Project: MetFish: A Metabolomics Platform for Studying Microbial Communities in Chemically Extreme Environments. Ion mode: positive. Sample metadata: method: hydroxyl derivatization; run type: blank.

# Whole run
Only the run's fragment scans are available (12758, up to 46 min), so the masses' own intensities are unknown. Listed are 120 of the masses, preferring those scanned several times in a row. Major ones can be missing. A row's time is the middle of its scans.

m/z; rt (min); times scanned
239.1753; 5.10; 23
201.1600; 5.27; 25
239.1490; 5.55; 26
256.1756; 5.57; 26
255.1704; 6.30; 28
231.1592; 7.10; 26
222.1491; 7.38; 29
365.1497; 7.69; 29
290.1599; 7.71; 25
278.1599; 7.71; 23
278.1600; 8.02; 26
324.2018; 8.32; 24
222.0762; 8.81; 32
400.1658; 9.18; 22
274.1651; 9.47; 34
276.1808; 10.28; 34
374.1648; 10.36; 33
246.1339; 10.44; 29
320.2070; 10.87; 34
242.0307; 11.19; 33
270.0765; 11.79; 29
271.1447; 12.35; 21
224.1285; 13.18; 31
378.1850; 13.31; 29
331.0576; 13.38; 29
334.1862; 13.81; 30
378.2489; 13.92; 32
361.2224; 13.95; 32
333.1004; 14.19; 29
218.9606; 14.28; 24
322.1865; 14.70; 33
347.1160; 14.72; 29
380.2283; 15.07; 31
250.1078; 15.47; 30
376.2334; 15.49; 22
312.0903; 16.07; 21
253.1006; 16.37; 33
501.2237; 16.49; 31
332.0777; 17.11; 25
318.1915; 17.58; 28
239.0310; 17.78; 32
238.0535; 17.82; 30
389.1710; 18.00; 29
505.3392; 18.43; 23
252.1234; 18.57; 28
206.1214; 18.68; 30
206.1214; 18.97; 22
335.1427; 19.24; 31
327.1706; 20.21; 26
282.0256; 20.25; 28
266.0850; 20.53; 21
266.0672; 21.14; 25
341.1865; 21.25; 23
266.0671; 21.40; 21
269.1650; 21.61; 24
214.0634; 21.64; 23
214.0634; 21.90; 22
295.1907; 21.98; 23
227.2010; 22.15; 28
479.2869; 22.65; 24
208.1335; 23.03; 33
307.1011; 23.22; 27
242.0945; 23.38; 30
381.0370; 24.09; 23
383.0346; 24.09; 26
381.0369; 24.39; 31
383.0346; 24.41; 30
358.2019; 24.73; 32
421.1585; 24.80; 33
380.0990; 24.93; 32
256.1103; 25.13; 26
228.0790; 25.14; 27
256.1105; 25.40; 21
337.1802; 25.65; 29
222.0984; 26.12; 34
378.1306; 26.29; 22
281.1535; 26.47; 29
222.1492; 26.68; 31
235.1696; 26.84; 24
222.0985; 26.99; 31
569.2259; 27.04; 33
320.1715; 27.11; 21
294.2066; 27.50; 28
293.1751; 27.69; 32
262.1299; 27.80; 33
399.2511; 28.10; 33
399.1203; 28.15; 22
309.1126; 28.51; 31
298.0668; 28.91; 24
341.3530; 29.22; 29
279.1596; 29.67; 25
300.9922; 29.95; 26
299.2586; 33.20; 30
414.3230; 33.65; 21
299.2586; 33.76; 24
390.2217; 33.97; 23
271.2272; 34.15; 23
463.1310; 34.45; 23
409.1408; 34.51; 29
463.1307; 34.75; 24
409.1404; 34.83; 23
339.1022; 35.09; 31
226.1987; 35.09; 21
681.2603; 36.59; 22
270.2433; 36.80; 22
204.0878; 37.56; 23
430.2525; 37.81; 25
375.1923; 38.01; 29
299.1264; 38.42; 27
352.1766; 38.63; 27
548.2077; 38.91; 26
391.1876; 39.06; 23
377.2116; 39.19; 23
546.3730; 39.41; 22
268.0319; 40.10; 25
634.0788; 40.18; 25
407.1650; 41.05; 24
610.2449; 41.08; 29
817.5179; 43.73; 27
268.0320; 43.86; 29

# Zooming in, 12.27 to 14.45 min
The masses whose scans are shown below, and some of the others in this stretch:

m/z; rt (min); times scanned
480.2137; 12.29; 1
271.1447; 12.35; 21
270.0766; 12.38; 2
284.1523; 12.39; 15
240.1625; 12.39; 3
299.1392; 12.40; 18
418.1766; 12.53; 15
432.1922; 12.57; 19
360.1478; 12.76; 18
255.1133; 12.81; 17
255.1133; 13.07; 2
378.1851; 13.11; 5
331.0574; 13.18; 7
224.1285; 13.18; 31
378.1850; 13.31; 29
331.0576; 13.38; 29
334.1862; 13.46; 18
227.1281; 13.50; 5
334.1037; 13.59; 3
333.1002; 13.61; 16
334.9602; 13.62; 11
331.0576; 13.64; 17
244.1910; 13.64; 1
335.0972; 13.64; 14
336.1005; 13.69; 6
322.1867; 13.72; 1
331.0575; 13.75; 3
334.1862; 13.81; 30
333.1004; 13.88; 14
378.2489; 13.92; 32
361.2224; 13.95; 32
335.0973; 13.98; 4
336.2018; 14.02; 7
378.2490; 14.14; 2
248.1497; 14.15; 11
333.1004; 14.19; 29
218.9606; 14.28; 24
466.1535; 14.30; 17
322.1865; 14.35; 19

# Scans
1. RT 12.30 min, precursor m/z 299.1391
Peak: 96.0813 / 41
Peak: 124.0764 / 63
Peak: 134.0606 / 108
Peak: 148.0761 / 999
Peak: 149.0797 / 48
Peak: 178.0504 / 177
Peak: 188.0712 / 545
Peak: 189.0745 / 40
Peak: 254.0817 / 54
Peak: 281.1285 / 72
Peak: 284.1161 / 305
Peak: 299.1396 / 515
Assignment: Ion C17H19N2O3+, likely [M+H]+ of C17H18N2O3; structure open. This scan alone may not settle the call. (p = 0.89).
Assigned peaks: 299.1396: C17H19N2O3+ (precursor); 284.1161: C16H16N2O3+•; 254.0817: C15H12NO3+ loss of C2H7N; 188.0712: C11H10NO2+; 178.0504: C9H8NO3+; 148.0761: C9H10NO+; 134.0606: C8H8NO+; 124.0764: C7H10NO+; 96.0813: C6H10N+

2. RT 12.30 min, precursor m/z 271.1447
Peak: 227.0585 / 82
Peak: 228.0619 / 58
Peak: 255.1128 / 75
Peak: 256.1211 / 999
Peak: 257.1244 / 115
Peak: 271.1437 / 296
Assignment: Ion C16H19N2O2+, likely [M+H]+ of C16H18N2O2; structure open. (p = 0.81).
Possible structures for C16H18N2O2 [M+H]+ (probability): CN(C)c1ccc(N(C)c2ccc(C(=O)O)cc2)cc1 (in silico): 0.12; something else: 0.88
Assigned peaks: 271.1437: C16H19N2O2+ (precursor); 256.1211: C15H16N2O2+•

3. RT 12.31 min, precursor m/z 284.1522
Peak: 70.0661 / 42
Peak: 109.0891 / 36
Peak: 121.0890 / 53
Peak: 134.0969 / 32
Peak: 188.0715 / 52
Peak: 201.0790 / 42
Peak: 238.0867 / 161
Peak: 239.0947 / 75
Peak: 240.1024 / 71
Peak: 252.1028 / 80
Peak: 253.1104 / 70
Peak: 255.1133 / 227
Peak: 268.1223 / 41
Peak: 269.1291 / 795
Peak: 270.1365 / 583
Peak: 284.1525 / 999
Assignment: Ion formula probably C15H18N5O+. (p = 0.64).
Assigned peaks: 284.1525: C15H18N5O+ (precursor); 270.1365: C14H16N5O+ loss of CH2; 269.1291: C14H15N5O+•; 268.1223: C14H14N5O+ loss of CH4; 255.1133: C13H13N5O+•; 253.1104: C14H13N4O+ loss of CH5N; 252.1028: C14H12N4O+•; 239.0947: C13H11N4O+ loss of C2H7N; 238.0867: C13H10N4O+•; 201.0790: C10H9N4O+ loss of C5H9N; 134.0969: C9H12N+; 70.0661: C4H8N+

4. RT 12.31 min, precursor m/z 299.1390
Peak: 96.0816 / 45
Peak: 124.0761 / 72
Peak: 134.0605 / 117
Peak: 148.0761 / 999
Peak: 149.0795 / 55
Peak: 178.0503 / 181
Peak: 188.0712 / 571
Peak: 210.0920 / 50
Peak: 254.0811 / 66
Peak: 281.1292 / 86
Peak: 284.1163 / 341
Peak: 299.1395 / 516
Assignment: Ion C17H19N2O3+, likely [M+H]+ of C17H18N2O3; structure open. This scan alone may not settle the call. (p = 0.88).
Assigned peaks: 299.1395: C17H19N2O3+ (precursor); 284.1163: C16H16N2O3+•; 281.1292: C17H17N2O2+ loss of H2O; 210.0920: C14H12NO+ loss of C3H7NO2; 188.0712: C11H10NO2+; 178.0503: C9H8NO3+; 148.0761: C9H10NO+; 134.0605: C8H8NO+; 124.0761: C7H10NO+; 96.0816: C6H10N+

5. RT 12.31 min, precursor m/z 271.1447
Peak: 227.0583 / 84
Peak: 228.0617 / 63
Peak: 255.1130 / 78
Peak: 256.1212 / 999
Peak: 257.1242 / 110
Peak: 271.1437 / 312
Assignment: Ion C16H19N2O2+, likely [M+H]+ of C16H18N2O2; structure open. (p = 0.81).
Possible structures for C16H18N2O2 [M+H]+ (probability): CN(C)c1ccc(N(C)c2ccc(C(=O)O)cc2)cc1 (in silico): 0.12; something else: 0.88
Assigned peaks: 271.1437: C16H19N2O2+ (precursor); 256.1212: C15H16N2O2+•

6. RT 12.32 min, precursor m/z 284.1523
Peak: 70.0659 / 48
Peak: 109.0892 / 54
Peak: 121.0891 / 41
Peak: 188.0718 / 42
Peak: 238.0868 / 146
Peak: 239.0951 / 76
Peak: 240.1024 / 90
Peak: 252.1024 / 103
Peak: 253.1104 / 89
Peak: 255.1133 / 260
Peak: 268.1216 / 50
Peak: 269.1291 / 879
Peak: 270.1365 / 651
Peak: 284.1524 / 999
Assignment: Ion formula probably C15H18N5O+. (p = 0.64).
Assigned peaks: 284.1524: C15H18N5O+ (precursor); 270.1365: C14H16N5O+ loss of CH2; 269.1291: C14H15N5O+•; 268.1216: C14H14N5O+ loss of CH4; 255.1133: C13H13N5O+•; 253.1104: C14H13N4O+ loss of CH5N; 252.1024: C14H12N4O+•; 240.1024: C13H12N4O+•; 239.0951: C13H11N4O+ loss of C2H7N; 238.0868: C13H10N4O+•; 70.0659: C4H8N+

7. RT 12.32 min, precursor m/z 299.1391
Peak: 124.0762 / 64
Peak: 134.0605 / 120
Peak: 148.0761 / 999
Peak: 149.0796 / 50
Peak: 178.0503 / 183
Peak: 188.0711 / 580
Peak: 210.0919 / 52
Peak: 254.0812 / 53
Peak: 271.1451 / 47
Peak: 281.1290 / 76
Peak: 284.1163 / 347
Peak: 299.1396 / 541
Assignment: Ion C17H19N2O3+, likely [M+H]+ of C17H18N2O3; structure open. This scan alone may not settle the call. (p = 0.89).
Assigned peaks: 299.1396: C17H19N2O3+ (precursor); 284.1163: C16H16N2O3+•; 281.1290: C17H17N2O2+ loss of H2O; 271.1451: C16H19N2O2+ loss of CO; 210.0919: C14H12NO+ loss of C3H7NO2; 188.0711: C11H10NO2+; 178.0503: C9H8NO3+; 148.0761: C9H10NO+; 134.0605: C8H8NO+; 124.0762: C7H10NO+

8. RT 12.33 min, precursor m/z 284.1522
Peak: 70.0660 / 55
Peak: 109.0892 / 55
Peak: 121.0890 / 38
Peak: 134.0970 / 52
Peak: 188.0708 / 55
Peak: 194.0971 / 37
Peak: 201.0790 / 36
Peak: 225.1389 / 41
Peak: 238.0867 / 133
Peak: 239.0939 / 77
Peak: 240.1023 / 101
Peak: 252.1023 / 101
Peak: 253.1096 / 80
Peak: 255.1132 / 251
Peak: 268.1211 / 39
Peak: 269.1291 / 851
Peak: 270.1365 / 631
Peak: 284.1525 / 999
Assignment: Ion formula probably C15H18N5O+. (p = 0.64).
Assigned peaks: 284.1525: C15H18N5O+ (precursor); 270.1365: C14H16N5O+ loss of CH2; 269.1291: C14H15N5O+•; 268.1211: C14H14N5O+ loss of CH4; 255.1132: C13H13N5O+•; 253.1096: C14H13N4O+ loss of CH5N; 252.1023: C14H12N4O+•; 240.1023: C13H12N4O+•; 239.0939: C13H11N4O+ loss of C2H7N; 238.0867: C13H10N4O+•; 201.0790: C10H9N4O+ loss of C5H9N; 134.0970: C9H12N+; 70.0660: C4H8N+

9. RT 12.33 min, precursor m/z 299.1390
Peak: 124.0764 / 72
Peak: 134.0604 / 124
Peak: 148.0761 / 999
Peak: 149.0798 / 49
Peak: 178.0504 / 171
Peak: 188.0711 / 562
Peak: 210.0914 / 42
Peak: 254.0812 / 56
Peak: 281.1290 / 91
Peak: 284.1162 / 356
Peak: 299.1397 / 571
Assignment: Ion C17H19N2O3+, likely [M+H]+ of C17H18N2O3; structure open. This scan alone may not settle the call. (p = 0.88).
Assigned peaks: 299.1397: C17H19N2O3+ (precursor); 284.1162: C16H16N2O3+•; 281.1290: C17H17N2O2+ loss of H2O; 188.0711: C11H10NO2+; 178.0504: C9H8NO3+; 148.0761: C9H10NO+; 134.0604: C8H8NO+; 124.0764: C7H10NO+

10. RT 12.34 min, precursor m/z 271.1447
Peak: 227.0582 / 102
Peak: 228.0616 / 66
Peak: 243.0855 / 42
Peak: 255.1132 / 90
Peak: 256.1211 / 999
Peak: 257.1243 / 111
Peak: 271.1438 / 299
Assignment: Ion C16H19N2O2+, likely [M+H]+ of C16H18N2O2; structure open. (p = 0.81).
Possible structures for C16H18N2O2 [M+H]+ (probability): CN(C)c1ccc(N(C)c2ccc(C(=O)O)cc2)cc1 (in silico): 0.12; something else: 0.88
Assigned peaks: 271.1438: C16H19N2O2+ (precursor); 256.1211: C15H16N2O2+•; 255.1132: C15H15N2O2+ loss of CH4

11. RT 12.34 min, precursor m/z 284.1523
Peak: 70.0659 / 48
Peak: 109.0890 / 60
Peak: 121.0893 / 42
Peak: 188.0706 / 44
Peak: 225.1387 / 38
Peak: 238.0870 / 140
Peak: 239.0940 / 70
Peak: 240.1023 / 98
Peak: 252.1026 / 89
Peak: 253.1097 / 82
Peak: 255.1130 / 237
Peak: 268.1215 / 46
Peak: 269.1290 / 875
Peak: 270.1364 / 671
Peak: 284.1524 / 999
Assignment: Ion formula probably C15H18N5O+. (p = 0.64).
Assigned peaks: 284.1524: C15H18N5O+ (precursor); 270.1364: C14H16N5O+ loss of CH2; 269.1290: C14H15N5O+•; 268.1215: C14H14N5O+ loss of CH4; 255.1130: C13H13N5O+•; 253.1097: C14H13N4O+ loss of CH5N; 252.1026: C14H12N4O+•; 240.1023: C13H12N4O+•; 239.0940: C13H11N4O+ loss of C2H7N; 238.0870: C13H10N4O+•; 70.0659: C4H8N+

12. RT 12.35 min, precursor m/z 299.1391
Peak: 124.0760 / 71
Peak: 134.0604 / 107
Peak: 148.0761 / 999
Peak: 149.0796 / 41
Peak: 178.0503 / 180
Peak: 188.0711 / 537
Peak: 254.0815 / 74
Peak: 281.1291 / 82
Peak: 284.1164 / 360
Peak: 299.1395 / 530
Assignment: Ion C17H19N2O3+, likely [M+H]+ of C17H18N2O3; structure open. This scan alone may not settle the call. (p = 0.89).
Assigned peaks: 299.1395: C17H19N2O3+ (precursor); 284.1164: C16H16N2O3+•; 281.1291: C17H17N2O2+ loss of H2O; 188.0711: C11H10NO2+; 178.0503: C9H8NO3+; 148.0761: C9H10NO+; 134.0604: C8H8NO+; 124.0760: C7H10NO+

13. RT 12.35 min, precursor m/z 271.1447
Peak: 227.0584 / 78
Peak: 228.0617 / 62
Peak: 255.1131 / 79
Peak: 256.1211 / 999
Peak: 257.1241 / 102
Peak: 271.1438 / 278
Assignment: Ion C16H19N2O2+, likely [M+H]+ of C16H18N2O2; structure open. (p = 0.81).
Possible structures for C16H18N2O2 [M+H]+ (probability): CN(C)c1ccc(N(C)c2ccc(C(=O)O)cc2)cc1 (in silico): 0.12; something else: 0.88
Assigned peaks: 271.1438: C16H19N2O2+ (precursor); 256.1211: C15H16N2O2+•

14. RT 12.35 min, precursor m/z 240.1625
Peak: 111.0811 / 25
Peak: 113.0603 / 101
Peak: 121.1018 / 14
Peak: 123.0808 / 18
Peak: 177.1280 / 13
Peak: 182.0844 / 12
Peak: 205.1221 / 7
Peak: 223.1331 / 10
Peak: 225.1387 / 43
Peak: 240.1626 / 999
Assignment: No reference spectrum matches. Formula: undetermined.

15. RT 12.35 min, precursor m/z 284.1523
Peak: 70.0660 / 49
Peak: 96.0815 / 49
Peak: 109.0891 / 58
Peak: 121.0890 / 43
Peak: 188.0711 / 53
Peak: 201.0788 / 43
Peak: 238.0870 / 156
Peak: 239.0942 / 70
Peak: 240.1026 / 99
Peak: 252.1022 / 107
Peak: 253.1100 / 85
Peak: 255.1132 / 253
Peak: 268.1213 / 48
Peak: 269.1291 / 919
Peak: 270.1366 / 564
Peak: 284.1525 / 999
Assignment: Ion formula probably C15H18N5O+. (p = 0.64).
Assigned peaks: 284.1525: C15H18N5O+ (precursor); 270.1366: C14H16N5O+ loss of CH2; 269.1291: C14H15N5O+•; 268.1213: C14H14N5O+ loss of CH4; 255.1132: C13H13N5O+•; 253.1100: C14H13N4O+ loss of CH5N; 252.1022: C14H12N4O+•; 240.1026: C13H12N4O+•; 239.0942: C13H11N4O+ loss of C2H7N; 238.0870: C13H10N4O+•; 201.0788: C10H9N4O+ loss of C5H9N; 96.0815: C6H10N+; 70.0660: C4H8N+

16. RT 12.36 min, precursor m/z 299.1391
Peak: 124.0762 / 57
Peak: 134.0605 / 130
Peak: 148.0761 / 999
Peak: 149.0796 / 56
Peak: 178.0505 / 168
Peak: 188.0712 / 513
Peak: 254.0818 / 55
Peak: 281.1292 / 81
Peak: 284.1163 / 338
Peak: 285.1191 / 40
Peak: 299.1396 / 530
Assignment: Ion C17H19N2O3+, likely [M+H]+ of C17H18N2O3; structure open. This scan alone may not settle the call. (p = 0.90).
Assigned peaks: 299.1396: C17H19N2O3+ (precursor); 284.1163: C16H16N2O3+•; 281.1292: C17H17N2O2+ loss of H2O; 254.0818: C15H12NO3+ loss of C2H7N; 188.0712: C11H10NO2+; 178.0505: C9H8NO3+; 148.0761: C9H10NO+; 134.0605: C8H8NO+; 124.0762: C7H10NO+

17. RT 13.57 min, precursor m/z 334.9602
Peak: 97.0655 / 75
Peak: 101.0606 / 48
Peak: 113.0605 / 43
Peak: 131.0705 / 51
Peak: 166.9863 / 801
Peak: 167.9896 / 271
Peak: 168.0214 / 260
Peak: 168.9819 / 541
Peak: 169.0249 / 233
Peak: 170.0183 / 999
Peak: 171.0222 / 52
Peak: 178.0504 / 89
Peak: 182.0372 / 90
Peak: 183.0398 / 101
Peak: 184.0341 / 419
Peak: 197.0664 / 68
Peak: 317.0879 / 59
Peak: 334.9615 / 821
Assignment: Reads as inorganic or metal-containing ion. This scan alone may not settle the call. (p = 0.78)

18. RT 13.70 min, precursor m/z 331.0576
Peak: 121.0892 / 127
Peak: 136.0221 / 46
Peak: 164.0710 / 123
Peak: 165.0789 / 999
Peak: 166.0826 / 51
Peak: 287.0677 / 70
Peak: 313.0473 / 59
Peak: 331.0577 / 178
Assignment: Ion formula probably C16H15N2O2S2+. (p = 0.51).
Assigned peaks: 331.0577: C16H15N2O2S2+ (precursor); 313.0473: C16H13N2OS2+ loss of H2O; 287.0677: C15H15N2S2+ loss of CO2; 165.0789: C9H11NO2+•; 164.0710: C9H10NO2+; 136.0221: C7H6NS+; 121.0892: C8H11N+•

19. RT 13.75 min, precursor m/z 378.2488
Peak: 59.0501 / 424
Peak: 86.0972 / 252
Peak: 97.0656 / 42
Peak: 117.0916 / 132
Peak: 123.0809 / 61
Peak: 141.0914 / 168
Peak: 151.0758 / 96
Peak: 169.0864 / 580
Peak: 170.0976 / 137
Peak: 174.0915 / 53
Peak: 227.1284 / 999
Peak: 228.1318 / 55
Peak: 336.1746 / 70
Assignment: Ion formula probably C18H36NO7+. (p = 0.75).
Assigned peaks: 170.0976: C12H12N+; 169.0864: C9H13O3+; 151.0758: C9H11O2+; 141.0914: C8H13O2+; 123.0809: C8H11O+; 117.0916: C6H13O2+; 97.0656: C6H9O+; 59.0501: C3H7O+

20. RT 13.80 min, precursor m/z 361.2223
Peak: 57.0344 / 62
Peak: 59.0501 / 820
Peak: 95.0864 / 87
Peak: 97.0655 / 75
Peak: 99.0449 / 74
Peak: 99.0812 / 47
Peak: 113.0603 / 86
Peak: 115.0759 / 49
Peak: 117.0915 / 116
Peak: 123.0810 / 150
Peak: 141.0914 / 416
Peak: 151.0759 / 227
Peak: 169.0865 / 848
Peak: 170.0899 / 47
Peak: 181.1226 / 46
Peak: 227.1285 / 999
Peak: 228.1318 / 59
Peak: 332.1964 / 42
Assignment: Ion formula probably C18H33O7+. (p = 0.53).
Assigned peaks: 227.1285: C12H19O4+; 181.1226: C11H17O2+; 169.0865: C9H13O3+; 151.0759: C9H11O2+; 141.0914: C8H13O2+; 123.0810: C8H11O+; 117.0915: C6H13O2+; 115.0759: C6H11O2+; 113.0603: C6H9O2+; 99.0812: C6H11O+; 99.0449: C5H7O2+; 97.0655: C6H9O+; 95.0864: C7H11+; 59.0501: C3H7O+; 57.0344: C3H5O+

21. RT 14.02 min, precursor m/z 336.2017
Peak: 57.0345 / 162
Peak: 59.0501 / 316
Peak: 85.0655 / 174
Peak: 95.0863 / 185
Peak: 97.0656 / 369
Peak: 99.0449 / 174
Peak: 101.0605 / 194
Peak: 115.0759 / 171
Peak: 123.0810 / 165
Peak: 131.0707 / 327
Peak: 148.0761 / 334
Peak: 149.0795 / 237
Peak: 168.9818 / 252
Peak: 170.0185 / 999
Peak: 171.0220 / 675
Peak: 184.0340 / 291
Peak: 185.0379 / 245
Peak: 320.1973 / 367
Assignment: Ion formula probably C15H30NO7+. This scan alone may not settle the call.

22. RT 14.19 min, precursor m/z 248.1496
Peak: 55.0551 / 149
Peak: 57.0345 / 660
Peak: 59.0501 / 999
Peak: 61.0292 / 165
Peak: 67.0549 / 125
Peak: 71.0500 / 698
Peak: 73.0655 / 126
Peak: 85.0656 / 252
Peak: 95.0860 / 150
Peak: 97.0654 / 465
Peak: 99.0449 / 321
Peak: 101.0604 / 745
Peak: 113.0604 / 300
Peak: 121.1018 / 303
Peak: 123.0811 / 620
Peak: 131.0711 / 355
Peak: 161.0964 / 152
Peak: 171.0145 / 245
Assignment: Ion C11H22NO5+, likely [M+NH4]+ of C11H18O5; structure open. (p = 0.89).
Assigned peaks: 131.0711: C6H11O3+; 123.0811: C8H11O+; 121.1018: C9H13+; 113.0604: C6H9O2+; 101.0604: C5H9O2+; 99.0449: C5H7O2+; 97.0654: C6H9O+; 95.0860: C7H11+; 85.0656: C5H9O+; 73.0655: C4H9O+; 71.0500: C4H7O+; 67.0549: C5H7+; 61.0292: C2H5O2+; 59.0501: C3H7O+; 57.0345: C3H5O+; 55.0551: C4H7+

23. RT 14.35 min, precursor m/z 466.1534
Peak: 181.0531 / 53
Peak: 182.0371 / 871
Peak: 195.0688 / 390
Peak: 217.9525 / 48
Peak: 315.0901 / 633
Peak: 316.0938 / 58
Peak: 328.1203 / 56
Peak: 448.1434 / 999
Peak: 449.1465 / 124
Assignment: Ion C25H25ClN3O4+, likely [M+H]+ of C25H24ClN3O4; structure open. (p = 0.81). Class: Benzene and substituted derivatives.
Assigned peaks: 448.1434: C25H23ClN3O3+ loss of H2O; 315.0901: C17H16ClN2O2+; 195.0688: C10H12ClN2+; 182.0371: C9H9ClNO+; 181.0531: C9H10ClN2+

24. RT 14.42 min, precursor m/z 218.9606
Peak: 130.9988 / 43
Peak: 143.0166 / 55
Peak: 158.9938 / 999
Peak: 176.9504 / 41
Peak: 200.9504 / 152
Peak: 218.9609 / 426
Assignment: Ion formula probably C7H7O2S3+. (p = 0.67).
Possible structures for C7H6O2S3 [M+H]+ (probability): CC(=O)c1sc(=S)sc1C(C)=O (in silico): 0.12; something else: 0.88
Assigned peaks: 218.9609: C7H7O2S3+ (precursor); 200.9504: C7H5OS3+ loss of H2O; 176.9504: C5H5OS3+ loss of C2H2O; 158.9938: C6H7OS2+ loss of COS; 143.0166: C6H7O2S+ loss of CS2; 130.9988: C5H7S2+ loss of C2O2S

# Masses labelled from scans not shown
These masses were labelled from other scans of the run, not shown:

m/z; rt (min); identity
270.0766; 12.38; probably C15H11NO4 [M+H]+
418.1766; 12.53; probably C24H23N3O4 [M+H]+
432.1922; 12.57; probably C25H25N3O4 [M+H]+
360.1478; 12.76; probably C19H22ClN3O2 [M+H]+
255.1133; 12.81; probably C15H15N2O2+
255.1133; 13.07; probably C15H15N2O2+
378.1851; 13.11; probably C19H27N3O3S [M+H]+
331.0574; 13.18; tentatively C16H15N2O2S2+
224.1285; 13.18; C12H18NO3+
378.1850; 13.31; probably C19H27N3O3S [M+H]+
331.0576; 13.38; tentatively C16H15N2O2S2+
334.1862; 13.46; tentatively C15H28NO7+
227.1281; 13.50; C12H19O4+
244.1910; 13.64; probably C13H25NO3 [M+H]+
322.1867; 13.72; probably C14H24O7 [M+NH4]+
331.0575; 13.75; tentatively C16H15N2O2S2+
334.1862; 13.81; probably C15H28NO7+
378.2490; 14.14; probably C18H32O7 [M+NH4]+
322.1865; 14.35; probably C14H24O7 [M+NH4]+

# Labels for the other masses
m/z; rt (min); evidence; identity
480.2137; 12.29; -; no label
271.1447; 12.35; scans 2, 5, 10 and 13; probably C16H18N2O2 [M+H]+
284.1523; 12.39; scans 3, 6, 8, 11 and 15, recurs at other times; tentatively C15H18N5O+ (perhaps background, or a peak's tail)
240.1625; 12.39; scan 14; no label
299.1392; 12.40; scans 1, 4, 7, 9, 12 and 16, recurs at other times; probably C17H18N2O3 [M+H]+ (perhaps background, or a peak's tail)
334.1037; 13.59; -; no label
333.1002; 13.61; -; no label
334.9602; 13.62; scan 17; probably an inorganic or metal-containing ion
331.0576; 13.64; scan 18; tentatively C16H15N2O2S2+
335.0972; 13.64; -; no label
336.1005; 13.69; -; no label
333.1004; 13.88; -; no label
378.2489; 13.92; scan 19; tentatively C18H36NO7+
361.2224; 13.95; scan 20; tentatively C18H33O7+
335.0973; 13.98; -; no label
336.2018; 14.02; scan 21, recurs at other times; tentatively C15H30NO7+ (perhaps background, or a peak's tail)
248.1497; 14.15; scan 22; probably C11H18O5 [M+NH4]+
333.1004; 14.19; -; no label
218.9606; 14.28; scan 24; tentatively C7H7O2S3+
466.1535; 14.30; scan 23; probably C25H24ClN3O4 [M+H]+